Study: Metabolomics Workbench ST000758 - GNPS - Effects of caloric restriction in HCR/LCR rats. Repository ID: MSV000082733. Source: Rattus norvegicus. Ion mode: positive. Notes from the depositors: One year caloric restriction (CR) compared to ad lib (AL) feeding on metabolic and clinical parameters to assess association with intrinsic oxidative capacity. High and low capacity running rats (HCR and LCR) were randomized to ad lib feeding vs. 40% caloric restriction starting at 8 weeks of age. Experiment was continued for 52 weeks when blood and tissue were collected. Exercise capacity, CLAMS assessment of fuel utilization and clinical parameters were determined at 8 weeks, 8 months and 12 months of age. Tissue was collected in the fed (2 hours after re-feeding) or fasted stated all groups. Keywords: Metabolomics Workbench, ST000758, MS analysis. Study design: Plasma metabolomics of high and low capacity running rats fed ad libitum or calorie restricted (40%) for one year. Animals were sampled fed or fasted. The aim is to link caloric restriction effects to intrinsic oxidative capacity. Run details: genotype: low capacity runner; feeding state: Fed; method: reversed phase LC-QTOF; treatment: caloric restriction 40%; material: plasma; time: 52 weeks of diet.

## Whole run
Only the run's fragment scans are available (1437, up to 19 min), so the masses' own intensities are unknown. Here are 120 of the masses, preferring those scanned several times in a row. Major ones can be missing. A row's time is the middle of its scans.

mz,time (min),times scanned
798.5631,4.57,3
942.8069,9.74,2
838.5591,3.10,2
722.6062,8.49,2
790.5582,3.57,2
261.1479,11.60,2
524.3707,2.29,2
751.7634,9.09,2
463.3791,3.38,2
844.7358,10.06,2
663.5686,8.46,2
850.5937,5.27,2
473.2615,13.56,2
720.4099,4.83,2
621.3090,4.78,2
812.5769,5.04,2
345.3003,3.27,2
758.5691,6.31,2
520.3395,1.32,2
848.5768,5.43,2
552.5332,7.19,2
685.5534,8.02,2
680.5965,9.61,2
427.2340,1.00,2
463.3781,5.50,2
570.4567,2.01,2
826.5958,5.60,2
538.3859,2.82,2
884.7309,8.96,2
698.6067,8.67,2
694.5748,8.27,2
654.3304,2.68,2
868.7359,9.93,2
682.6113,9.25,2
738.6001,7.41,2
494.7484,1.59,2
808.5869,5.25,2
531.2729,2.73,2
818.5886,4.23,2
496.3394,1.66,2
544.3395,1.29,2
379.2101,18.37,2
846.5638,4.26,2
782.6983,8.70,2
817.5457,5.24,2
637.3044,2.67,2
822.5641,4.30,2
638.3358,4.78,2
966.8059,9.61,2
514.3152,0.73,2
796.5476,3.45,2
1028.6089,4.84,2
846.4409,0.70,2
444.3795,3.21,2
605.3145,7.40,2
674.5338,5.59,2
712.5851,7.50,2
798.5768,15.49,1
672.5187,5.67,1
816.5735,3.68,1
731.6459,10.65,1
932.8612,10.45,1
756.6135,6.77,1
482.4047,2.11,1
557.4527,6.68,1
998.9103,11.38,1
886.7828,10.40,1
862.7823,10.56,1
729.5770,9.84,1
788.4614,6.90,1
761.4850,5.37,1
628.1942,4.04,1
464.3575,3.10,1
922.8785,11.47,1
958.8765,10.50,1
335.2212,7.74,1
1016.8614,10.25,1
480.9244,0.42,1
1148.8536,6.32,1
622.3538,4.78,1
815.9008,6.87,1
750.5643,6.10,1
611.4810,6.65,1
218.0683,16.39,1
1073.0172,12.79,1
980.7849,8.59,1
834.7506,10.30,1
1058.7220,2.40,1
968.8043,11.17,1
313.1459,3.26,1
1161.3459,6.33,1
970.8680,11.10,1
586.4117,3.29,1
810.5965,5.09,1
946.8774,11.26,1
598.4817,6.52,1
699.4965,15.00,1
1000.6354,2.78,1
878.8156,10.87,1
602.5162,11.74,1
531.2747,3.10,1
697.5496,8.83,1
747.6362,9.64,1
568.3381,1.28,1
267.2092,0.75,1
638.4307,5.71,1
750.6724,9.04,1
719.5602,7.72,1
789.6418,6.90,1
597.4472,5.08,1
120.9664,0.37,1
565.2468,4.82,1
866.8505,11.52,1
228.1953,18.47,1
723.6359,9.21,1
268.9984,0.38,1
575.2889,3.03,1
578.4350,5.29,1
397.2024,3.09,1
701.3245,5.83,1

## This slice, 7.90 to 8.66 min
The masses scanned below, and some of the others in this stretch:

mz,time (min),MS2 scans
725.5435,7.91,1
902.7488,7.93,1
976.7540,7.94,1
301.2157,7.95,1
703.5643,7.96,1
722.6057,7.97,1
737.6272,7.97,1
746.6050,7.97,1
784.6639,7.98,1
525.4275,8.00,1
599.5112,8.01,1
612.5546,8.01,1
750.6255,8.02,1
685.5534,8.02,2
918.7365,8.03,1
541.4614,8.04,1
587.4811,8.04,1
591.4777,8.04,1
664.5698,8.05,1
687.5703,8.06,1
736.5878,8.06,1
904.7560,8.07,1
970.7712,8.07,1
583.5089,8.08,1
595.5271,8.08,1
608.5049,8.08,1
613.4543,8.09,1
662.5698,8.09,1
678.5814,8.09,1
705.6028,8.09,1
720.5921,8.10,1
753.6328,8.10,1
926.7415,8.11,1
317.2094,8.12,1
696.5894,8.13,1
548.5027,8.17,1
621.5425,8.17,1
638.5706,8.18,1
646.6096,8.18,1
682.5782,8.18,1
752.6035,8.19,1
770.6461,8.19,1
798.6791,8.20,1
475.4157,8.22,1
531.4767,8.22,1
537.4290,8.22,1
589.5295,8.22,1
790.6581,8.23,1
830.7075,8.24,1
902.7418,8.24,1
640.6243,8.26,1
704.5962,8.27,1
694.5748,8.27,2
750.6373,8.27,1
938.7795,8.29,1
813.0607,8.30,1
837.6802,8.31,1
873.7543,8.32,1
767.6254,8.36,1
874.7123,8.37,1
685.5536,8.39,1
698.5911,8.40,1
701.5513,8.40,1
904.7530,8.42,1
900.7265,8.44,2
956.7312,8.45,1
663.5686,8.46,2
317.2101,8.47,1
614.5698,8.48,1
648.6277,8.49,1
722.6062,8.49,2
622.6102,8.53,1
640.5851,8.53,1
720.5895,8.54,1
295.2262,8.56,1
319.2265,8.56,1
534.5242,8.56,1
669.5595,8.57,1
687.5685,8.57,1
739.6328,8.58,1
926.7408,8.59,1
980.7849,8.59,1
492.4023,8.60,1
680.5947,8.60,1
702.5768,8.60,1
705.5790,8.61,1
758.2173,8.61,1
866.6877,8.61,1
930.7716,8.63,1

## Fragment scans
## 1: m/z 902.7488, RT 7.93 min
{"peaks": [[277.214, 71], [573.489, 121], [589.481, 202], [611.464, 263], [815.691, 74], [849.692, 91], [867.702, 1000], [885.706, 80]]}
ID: Best ion formula, uncertain: C55H100NO8+.

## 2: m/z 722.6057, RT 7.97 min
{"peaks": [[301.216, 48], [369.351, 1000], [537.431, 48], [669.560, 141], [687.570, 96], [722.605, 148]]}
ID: [M+NH4]+ of CE 20:4;O2, C47H76O4. Confidence 0.93.

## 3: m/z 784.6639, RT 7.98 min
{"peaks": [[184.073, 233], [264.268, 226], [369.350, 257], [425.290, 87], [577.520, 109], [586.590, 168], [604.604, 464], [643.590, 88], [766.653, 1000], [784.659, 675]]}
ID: Likely formula C46H89NO8 ([M+H]+, ion C46H90NO8+). Confidence 0.95. Class: Sphingolipids.

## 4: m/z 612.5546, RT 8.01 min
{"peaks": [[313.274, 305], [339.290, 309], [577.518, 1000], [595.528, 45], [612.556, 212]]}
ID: Assigned ions: 595.528 C37H71O5+, 577.518 C37H69O4+, 339.290 C21H39O3+, 313.274 C19H37O3+. Fragments are those of a diacylglycerol. Mass fits DG 16:0_18:1, C37H70O5, as [M+NH4]+.

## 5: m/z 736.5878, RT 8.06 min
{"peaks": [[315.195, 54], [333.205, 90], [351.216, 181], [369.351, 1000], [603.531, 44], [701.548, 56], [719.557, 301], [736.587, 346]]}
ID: Fragments: 719.557 C47H75O5+, 369.351 C27H45+, 351.216 C20H31O5+. Likely formula C47H74O5 ([M+NH4]+, ion C47H78NO5+). Confidence 0.94. Class: Steroids and steroid derivatives.

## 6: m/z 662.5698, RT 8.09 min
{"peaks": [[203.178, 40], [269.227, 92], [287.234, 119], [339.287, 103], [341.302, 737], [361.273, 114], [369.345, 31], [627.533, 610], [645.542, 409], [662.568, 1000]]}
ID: Fragment formulas: 645.542 C41H73O5+, 627.533 C41H71O4+, 361.273 C23H37O3+, 269.227 C20H29+. DG 18:0_20:4, C41H72O5, [M+NH4]+; diacylglycerol by its class-specific fragments.

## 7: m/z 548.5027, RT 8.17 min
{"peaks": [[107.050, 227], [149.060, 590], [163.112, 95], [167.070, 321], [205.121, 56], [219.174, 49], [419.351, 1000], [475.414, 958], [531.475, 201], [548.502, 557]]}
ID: Assigned ions: 475.414 C31H55O3+, 419.351 C27H47O3+, 149.060 C9H9O2+. Ion formula C35H66NO3+; adduct and structure open. Confidence 1.00. Class: Fatty Acyls.

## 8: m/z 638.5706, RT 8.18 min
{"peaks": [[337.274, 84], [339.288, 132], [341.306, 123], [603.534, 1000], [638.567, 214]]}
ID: Fragments: 603.534 C39H71O4+, 339.288 C21H39O3+. Likely formula C39H72O5 ([M+NH4]+, ion C39H76NO5+). Confidence 0.96. Class: Glycerolipids.

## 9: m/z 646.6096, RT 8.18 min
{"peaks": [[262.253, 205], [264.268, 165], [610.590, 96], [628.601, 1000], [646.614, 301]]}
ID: Likely formula C42H79NO3 ([M+H]+, ion C42H80NO3+). Confidence 0.99. Class: Sphingolipids.

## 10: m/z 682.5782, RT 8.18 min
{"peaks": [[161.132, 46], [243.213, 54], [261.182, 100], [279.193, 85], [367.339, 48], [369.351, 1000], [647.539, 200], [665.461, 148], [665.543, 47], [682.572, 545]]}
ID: Assigned ions: 647.539 C44H71O3+, 369.351 C27H45+. Likely formula C44H72O4 ([M+NH4]+, ion C44H76NO4+). Confidence 0.95. Class: Steroids and steroid derivatives.

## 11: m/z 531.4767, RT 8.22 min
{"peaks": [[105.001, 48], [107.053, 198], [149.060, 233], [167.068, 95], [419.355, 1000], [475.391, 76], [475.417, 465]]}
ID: Neutral losses: C4H8 to 475.417. Fragments: 475.417 C31H55O3+, 419.355 C27H47O3+. [M+H]+ of C35H62O3; probably Irganox 1076, CCCCCCCCCCCCCCCCCCOC(=O)CCc1cc(C(C)(C)C)c(O)c(C(C)(C)C)c1 or a near isomer. Confidence 0.76. Class: Fatty Acyls.

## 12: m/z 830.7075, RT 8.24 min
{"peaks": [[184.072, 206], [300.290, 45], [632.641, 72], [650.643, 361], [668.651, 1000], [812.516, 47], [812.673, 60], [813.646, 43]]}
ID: Assigned product ions: 668.651 C42H86NO4+, 650.643 C42H84NO3+, 300.290 C18H38NO2+. Likely formula C48H95NO9 ([M+H]+, ion C48H96NO9+). Confidence 0.91. Class: Sphingolipids.

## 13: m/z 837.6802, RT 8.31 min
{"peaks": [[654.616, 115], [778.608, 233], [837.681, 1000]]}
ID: [M+Na]+ of SM 42:1;O2, C47H95N2O6P. Confidence 0.94.

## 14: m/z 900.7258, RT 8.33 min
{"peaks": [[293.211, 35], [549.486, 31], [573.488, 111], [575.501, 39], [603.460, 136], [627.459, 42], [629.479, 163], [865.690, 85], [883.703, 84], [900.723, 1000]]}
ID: Neutral losses: NH3 to 883.703, H2O + NH3 to 865.690. Best ion formula, uncertain: C55H98NO8+.

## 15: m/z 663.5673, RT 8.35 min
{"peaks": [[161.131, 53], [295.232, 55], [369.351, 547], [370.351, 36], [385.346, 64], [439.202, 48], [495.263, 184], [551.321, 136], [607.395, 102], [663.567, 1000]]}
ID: Peaks explained: 385.346 C27H45O+, 369.351 C27H45+. Likely formula C45H74O3 ([M+H]+, ion C45H75O3+). Confidence 0.94. Class: Steroids and steroid derivatives.

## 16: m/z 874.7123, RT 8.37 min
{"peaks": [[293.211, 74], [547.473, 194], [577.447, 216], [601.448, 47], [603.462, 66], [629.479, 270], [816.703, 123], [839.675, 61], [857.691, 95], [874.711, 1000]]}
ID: Assigned ions: 816.703 C51H94NO6+, 629.479 C39H65O6+, 577.447 C35H61O6+, 547.473 C35H63O4+. Ion formula C53H96NO8+; adduct and structure open. Confidence 0.98. Class: Glycerolipids.

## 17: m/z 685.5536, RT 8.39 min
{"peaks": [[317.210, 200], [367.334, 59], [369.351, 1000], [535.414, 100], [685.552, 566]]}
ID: Appears at about the same time as scan 15, and the two masses fit one molecule, C45H74O3, as [M+H]+ there and [M+Na]+ here. The ion is then C45H74NaO3+.

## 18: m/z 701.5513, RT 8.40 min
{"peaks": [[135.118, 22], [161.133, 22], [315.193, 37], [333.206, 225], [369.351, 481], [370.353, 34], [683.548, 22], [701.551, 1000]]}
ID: Assigned product ions: 369.351 C27H45+, 333.206 C20H29O4+. Ion formula C47H73O4+; adduct and structure open. Confidence 0.91. Class: Steroids and steroid derivatives.

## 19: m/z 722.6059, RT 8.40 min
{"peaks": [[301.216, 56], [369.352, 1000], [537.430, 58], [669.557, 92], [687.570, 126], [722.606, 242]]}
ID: [M+NH4]+ of CE 20:4;O2, C47H76O4. Confidence 0.92.

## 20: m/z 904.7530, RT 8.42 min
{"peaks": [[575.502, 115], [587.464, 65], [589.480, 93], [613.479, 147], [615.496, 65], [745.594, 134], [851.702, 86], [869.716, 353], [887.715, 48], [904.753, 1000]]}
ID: Neutral losses: H2O + NH3 to 869.716. Assigned product ions: 745.594 C46H81O7+, 589.480 C37H65O5+, 575.502 C37H67O4+. Ion formula C55H102NO8+; adduct and structure open.

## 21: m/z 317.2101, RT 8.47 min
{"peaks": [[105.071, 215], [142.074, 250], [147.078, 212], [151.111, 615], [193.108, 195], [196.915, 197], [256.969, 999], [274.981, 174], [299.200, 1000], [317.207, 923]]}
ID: Neutral losses: H2O to 299.200. By mass alone: 105.071 C8H9+.

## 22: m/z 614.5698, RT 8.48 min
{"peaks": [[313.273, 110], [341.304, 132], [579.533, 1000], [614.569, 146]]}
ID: C37H72O5, [M+NH4]+: DG 16:0_18:0 or an isomer (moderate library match). Belongs to diacylglycerol.

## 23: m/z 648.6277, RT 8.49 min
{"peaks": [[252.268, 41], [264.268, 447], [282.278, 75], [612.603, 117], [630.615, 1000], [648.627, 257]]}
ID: Assigned product ions: 630.615 C42H80NO2+, 264.268 C18H34N+. [M+H]+ of Cer 18:1;O2/24:1, C42H81NO3 (rule-based lipid annotation).

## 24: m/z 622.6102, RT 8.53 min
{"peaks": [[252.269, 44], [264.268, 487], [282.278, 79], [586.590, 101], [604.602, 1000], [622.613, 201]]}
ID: Fragment formulas: 604.602 C40H78NO2+, 264.268 C18H34N+. [M+H]+ of Cer 18:1;O2/22:0, C40H79NO3 (rule-based lipid annotation).

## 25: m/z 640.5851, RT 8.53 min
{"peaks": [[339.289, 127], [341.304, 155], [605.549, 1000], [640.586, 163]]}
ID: Fragment formulas: 605.549 C39H73O4+, 341.304 C21H41O3+, 339.289 C21H39O3+. Likely formula C39H74O5 ([M+NH4]+, ion C39H78NO5+). Confidence 1.00. Class: Glycerolipids.

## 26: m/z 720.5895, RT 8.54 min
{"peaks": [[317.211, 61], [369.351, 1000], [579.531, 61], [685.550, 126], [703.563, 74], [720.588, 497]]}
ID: Fragments: 703.563 C47H75O4+, 579.531 C37H71O4+, 369.351 C27H45+, 317.211 C20H29O3+. [M+NH4]+ of C47H74O4; best candidate, uncertain: CCCCCC(O)C=CC1C(=O)C=CC1CC=CCCCC(=O)OC1CCC2(C)C(=CCC3C2CCC2(C)C(C(C)CCCC(C)C)CCC32)C1. Confidence 0.61. Class: Steroids and steroid derivatives.
Structure candidates for C47H74O4 [M+NH4]+, most likely first:
- CCCCCC(O)C=CC1C(=O)C=CC1CC=CCCCC(=O)OC1CCC2(C)C(=CCC3C2CCC2(C)C(C(C)CCCC(C)C)CCC32)C1: 0.61
- other: 0.39

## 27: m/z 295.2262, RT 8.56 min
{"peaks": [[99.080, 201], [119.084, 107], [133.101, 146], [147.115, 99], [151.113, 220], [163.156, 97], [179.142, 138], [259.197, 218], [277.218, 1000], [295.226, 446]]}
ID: Assigned product ions: 277.218 C18H29O2+, 151.113 C10H15O+, 133.101 C10H13+, 99.080 C6H11O+. Ion formula C18H31O3+; adduct and structure open. Confidence 1.00. Class: Fatty Acyls.

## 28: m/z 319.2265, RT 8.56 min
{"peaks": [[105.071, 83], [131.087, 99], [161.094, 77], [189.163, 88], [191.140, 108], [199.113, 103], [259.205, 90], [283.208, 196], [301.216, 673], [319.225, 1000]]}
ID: Fragments: 301.216 C20H29O2+, 283.208 C20H27O+, 259.205 C18H27O+, 189.163 C14H21+, 131.087 C10H11+, 105.071 C8H9+. Ion formula C20H31O3+; adduct and structure open. Confidence 1.00.

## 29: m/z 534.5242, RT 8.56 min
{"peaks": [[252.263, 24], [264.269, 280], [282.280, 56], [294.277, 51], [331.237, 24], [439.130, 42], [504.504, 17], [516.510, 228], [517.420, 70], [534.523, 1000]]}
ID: Peaks explained: 516.510 C35H66NO+, 294.277 C19H36NO+, 282.280 C18H36NO+, 264.269 C18H34N+. Fragments are those of a ceramide. Mass fits Cer 18:1;O2/17:0, C35H69NO3, as [M+H-H2O]+.

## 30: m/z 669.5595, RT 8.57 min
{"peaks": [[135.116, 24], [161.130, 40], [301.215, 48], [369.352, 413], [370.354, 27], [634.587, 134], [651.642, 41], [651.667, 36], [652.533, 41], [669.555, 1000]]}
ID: Comes out with scan 19, and the two masses fit one molecule, C47H76O4, as [M+NH4]+ there and [M+H-2H2O]+ here. From this scan alone: Best ion formula, uncertain: C42H78KO3+. Another ion of the same compound would help confirm this. Confidence 0.67.

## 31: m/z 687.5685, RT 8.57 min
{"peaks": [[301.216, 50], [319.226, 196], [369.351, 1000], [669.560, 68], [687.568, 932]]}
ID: Comes out with scan 19, and together they fit one molecule, C47H76O4, as [M+NH4]+ there and [M+H-H2O]+ here. Tentatively the lipid CE 20:4;O2 (C47H76O4, [M+H-H2O]+). Another ion of the same compound would help confirm this. Confidence 0.53.

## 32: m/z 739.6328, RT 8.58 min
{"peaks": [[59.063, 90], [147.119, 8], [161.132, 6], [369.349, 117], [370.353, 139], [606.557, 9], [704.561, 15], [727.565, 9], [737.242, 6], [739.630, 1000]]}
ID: Best ion formula, uncertain: C47H83N2O4+. Another ion of the same compound would help confirm this. Confidence 0.88.

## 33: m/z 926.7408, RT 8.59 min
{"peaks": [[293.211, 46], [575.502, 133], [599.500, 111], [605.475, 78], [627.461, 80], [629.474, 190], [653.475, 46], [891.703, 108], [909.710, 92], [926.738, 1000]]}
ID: Neutral losses: H2O + NH3 to 891.703. Peaks explained: 891.703 C57H95O7+, 629.474 C39H65O6+, 599.500 C39H67O4+, 575.502 C37H67O4+. Best ion formula, uncertain: C57H100NO8+.

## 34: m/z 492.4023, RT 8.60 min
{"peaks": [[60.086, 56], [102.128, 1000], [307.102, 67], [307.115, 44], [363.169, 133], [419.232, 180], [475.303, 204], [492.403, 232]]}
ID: Best ion formula, uncertain: C30H54NO4+. This scan alone may not settle the call. Confidence 0.78.

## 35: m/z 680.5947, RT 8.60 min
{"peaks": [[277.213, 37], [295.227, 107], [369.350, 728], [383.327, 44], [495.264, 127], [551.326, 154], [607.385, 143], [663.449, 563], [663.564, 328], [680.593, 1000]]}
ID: Best ion formula, uncertain: C45H78NO3+. Another ion of the same compound would help confirm this.

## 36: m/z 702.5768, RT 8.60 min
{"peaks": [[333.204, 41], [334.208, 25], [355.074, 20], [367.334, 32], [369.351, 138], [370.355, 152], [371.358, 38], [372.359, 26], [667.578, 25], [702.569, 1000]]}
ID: Unassigned.

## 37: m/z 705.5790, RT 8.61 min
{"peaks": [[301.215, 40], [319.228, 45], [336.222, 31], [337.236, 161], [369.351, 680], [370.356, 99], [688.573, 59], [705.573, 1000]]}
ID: Formula candidates: C42H77N2O6+, score 0.13.

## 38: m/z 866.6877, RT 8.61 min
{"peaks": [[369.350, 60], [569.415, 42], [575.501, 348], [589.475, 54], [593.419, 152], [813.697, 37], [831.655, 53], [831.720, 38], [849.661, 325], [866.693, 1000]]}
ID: Neutral losses: NH3 to 849.661, H2O + NH3 to 831.655.

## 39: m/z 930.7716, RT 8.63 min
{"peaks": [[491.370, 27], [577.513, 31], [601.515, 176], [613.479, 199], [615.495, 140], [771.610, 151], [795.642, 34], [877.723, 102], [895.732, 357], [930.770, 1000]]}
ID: Fragment formulas: 613.479 C39H65O5+, 601.515 C39H69O4+. Ion formula C57H104NO8+; adduct and structure open. Confidence 0.94. Class: Glycerolipids.

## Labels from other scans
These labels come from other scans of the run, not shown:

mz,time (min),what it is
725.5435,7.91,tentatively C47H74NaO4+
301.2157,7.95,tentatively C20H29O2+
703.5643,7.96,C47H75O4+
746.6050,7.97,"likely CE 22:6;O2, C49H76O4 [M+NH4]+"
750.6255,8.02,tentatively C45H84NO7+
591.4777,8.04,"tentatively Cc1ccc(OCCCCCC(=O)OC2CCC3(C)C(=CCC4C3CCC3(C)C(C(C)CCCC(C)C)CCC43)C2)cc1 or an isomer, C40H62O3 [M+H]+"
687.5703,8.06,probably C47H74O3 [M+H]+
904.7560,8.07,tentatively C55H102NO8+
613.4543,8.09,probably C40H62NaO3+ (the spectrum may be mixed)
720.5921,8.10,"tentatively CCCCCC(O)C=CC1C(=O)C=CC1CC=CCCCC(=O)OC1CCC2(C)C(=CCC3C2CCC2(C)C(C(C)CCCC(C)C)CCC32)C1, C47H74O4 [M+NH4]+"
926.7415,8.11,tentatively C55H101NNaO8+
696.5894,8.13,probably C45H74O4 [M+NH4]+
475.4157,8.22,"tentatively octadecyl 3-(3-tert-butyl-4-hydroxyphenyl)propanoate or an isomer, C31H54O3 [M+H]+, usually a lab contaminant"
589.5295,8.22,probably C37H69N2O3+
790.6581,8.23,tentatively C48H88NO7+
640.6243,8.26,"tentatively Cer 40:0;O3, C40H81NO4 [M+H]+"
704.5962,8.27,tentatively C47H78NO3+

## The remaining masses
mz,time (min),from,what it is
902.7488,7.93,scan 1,tentatively C55H100NO8+
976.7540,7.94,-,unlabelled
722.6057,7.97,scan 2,"CE 20:4;O2, C47H76O4 [M+NH4]+"
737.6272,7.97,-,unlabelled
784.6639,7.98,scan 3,probably C46H89NO8 [M+H]+
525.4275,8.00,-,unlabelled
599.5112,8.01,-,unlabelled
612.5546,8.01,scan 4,"DG 16:0_18:1, C37H70O5 [M+NH4]+"
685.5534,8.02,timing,probably [M+H-H2O]+ of the molecule that gives 720.5921 (C47H74O4)
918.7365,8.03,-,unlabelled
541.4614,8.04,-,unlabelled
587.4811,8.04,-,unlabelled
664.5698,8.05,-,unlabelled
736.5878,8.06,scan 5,probably C47H74O5 [M+NH4]+
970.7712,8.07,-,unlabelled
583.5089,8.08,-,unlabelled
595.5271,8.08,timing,probably [M+H]+ of the molecule that gives 612.5546 (DG 16:0_18:1)
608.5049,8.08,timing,probably [M+NH4]+ of the molecule that gives 591.4777 (C40H62O3)
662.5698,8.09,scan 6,"DG 18:0_20:4, C41H72O5 [M+NH4]+"
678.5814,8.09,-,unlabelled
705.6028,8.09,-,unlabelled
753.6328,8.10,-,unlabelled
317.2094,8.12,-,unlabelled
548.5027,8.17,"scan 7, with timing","probably [M+NH4]+ of the molecule that gives 531.4767 (likely Irganox 1076 or an isomer), usually a lab contaminant"
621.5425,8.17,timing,probably [M+H]+ of the molecule that gives 638.5706 (C39H72O5)
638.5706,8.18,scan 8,probably C39H72O5 [M+NH4]+
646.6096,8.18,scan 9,probably C42H79NO3 [M+H]+
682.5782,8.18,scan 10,probably C44H72O4 [M+NH4]+
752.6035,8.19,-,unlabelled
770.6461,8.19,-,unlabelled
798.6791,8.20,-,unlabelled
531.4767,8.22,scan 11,"likely Irganox 1076 or an isomer, C35H62O3 [M+H]+, usually a lab contaminant"
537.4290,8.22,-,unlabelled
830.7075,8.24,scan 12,probably C48H95NO9 [M+H]+
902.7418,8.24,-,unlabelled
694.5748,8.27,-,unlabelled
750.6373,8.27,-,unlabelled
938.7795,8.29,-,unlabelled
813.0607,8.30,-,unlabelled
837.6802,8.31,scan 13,"SM 42:1;O2, C47H95N2O6P [M+Na]+"
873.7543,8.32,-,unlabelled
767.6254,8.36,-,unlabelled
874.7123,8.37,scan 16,C53H96NO8+
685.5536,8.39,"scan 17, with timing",probably [M+Na]+ of the molecule that gives 663.5686 (C45H74O3)
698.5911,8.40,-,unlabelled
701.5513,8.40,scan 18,C47H73O4+
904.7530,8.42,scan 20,probably C55H102NO8+
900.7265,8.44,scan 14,tentatively C55H98NO8+
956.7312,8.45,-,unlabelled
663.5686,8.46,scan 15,probably C45H74O3 [M+H]+
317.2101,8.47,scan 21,unlabelled
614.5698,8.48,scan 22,"tentatively DG 16:0_18:0 or an isomer, C37H72O5 [M+NH4]+"
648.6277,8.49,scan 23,"Cer 18:1;O2/24:1, C42H81NO3 [M+H]+"
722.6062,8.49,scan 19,"CE 20:4;O2, C47H76O4 [M+NH4]+"
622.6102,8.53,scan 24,"Cer 18:1;O2/22:0, C40H79NO3 [M+H]+"
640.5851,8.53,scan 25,probably C39H74O5 [M+NH4]+
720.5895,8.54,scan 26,"tentatively CCCCCC(O)C=CC1C(=O)C=CC1CC=CCCCC(=O)OC1CCC2(C)C(=CCC3C2CCC2(C)C(C(C)CCCC(C)C)CCC32)C1, C47H74O4 [M+NH4]+"
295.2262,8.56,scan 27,C18H31O3+
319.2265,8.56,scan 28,C20H31O3+
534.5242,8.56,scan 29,"Cer 18:1;O2/17:0, C35H69NO3 [M+H-H2O]+"
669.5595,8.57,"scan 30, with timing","tentatively C42H78KO3+, though it may just be [M+H-2H2O]+ of the molecule that gives 722.6062 (CE 20:4;O2)"
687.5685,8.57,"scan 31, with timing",probably [M+H-H2O]+ of the molecule that gives 722.6062 (CE 20:4;O2)
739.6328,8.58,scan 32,tentatively C47H83N2O4+
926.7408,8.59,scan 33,tentatively C57H100NO8+
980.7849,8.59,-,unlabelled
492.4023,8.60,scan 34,tentatively C30H54NO4+
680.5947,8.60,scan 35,tentatively C45H78NO3+
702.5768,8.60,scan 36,unlabelled
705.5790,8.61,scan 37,unlabelled
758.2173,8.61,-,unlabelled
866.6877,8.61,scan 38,unlabelled
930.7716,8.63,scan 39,C57H104NO8+

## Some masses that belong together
- At 8.01 min, 2 masses probably come from one molecule, DG 16:0_18:1 (C37H70O5): 612.5546 [M+NH4]+ and 595.5271 [M+H]+.
- At 8.04 min, 2 masses probably come from one molecule, tentatively Cc1ccc(OCCCCCC(=O)OC2CCC3(C)C(=CCC4C3CCC3(C)C(C(C)CCCC(C)C)CCC43)C2)cc1 or an isomer (C40H62O3): 591.4777 [M+H]+ and 608.5049 [M+NH4]+.
- At 8.10 min, 2 masses probably come from one molecule, tentatively CCCCCC(O)C=CC1C(=O)C=CC1CC=CCCCC(=O)OC1CCC2(C)C(=CCC3C2CCC2(C)C(C(C)CCCC(C)C)CCC32)C1 (C47H74O4): 720.5921 [M+NH4]+ and 685.5534 [M+H-H2O]+.
- At 8.18 min, 2 masses probably come from one molecule, C39H72O5: 638.5706 [M+NH4]+ and 621.5425 [M+H]+.
- At 8.22 min, 2 masses probably come from one molecule, likely Irganox 1076 or an isomer (C35H62O3), usually a lab contaminant: 531.4767 [M+H]+ and 548.5027 [M+NH4]+.
- At 8.46 min, 2 masses probably come from one molecule, C45H74O3: 663.5686 [M+H]+ and 685.5536 [M+Na]+.
- At 8.49 min, 2 masses probably come from one molecule, CE 20:4;O2 (C47H76O4): 722.6062 [M+NH4]+ and 687.5685 [M+H-H2O]+.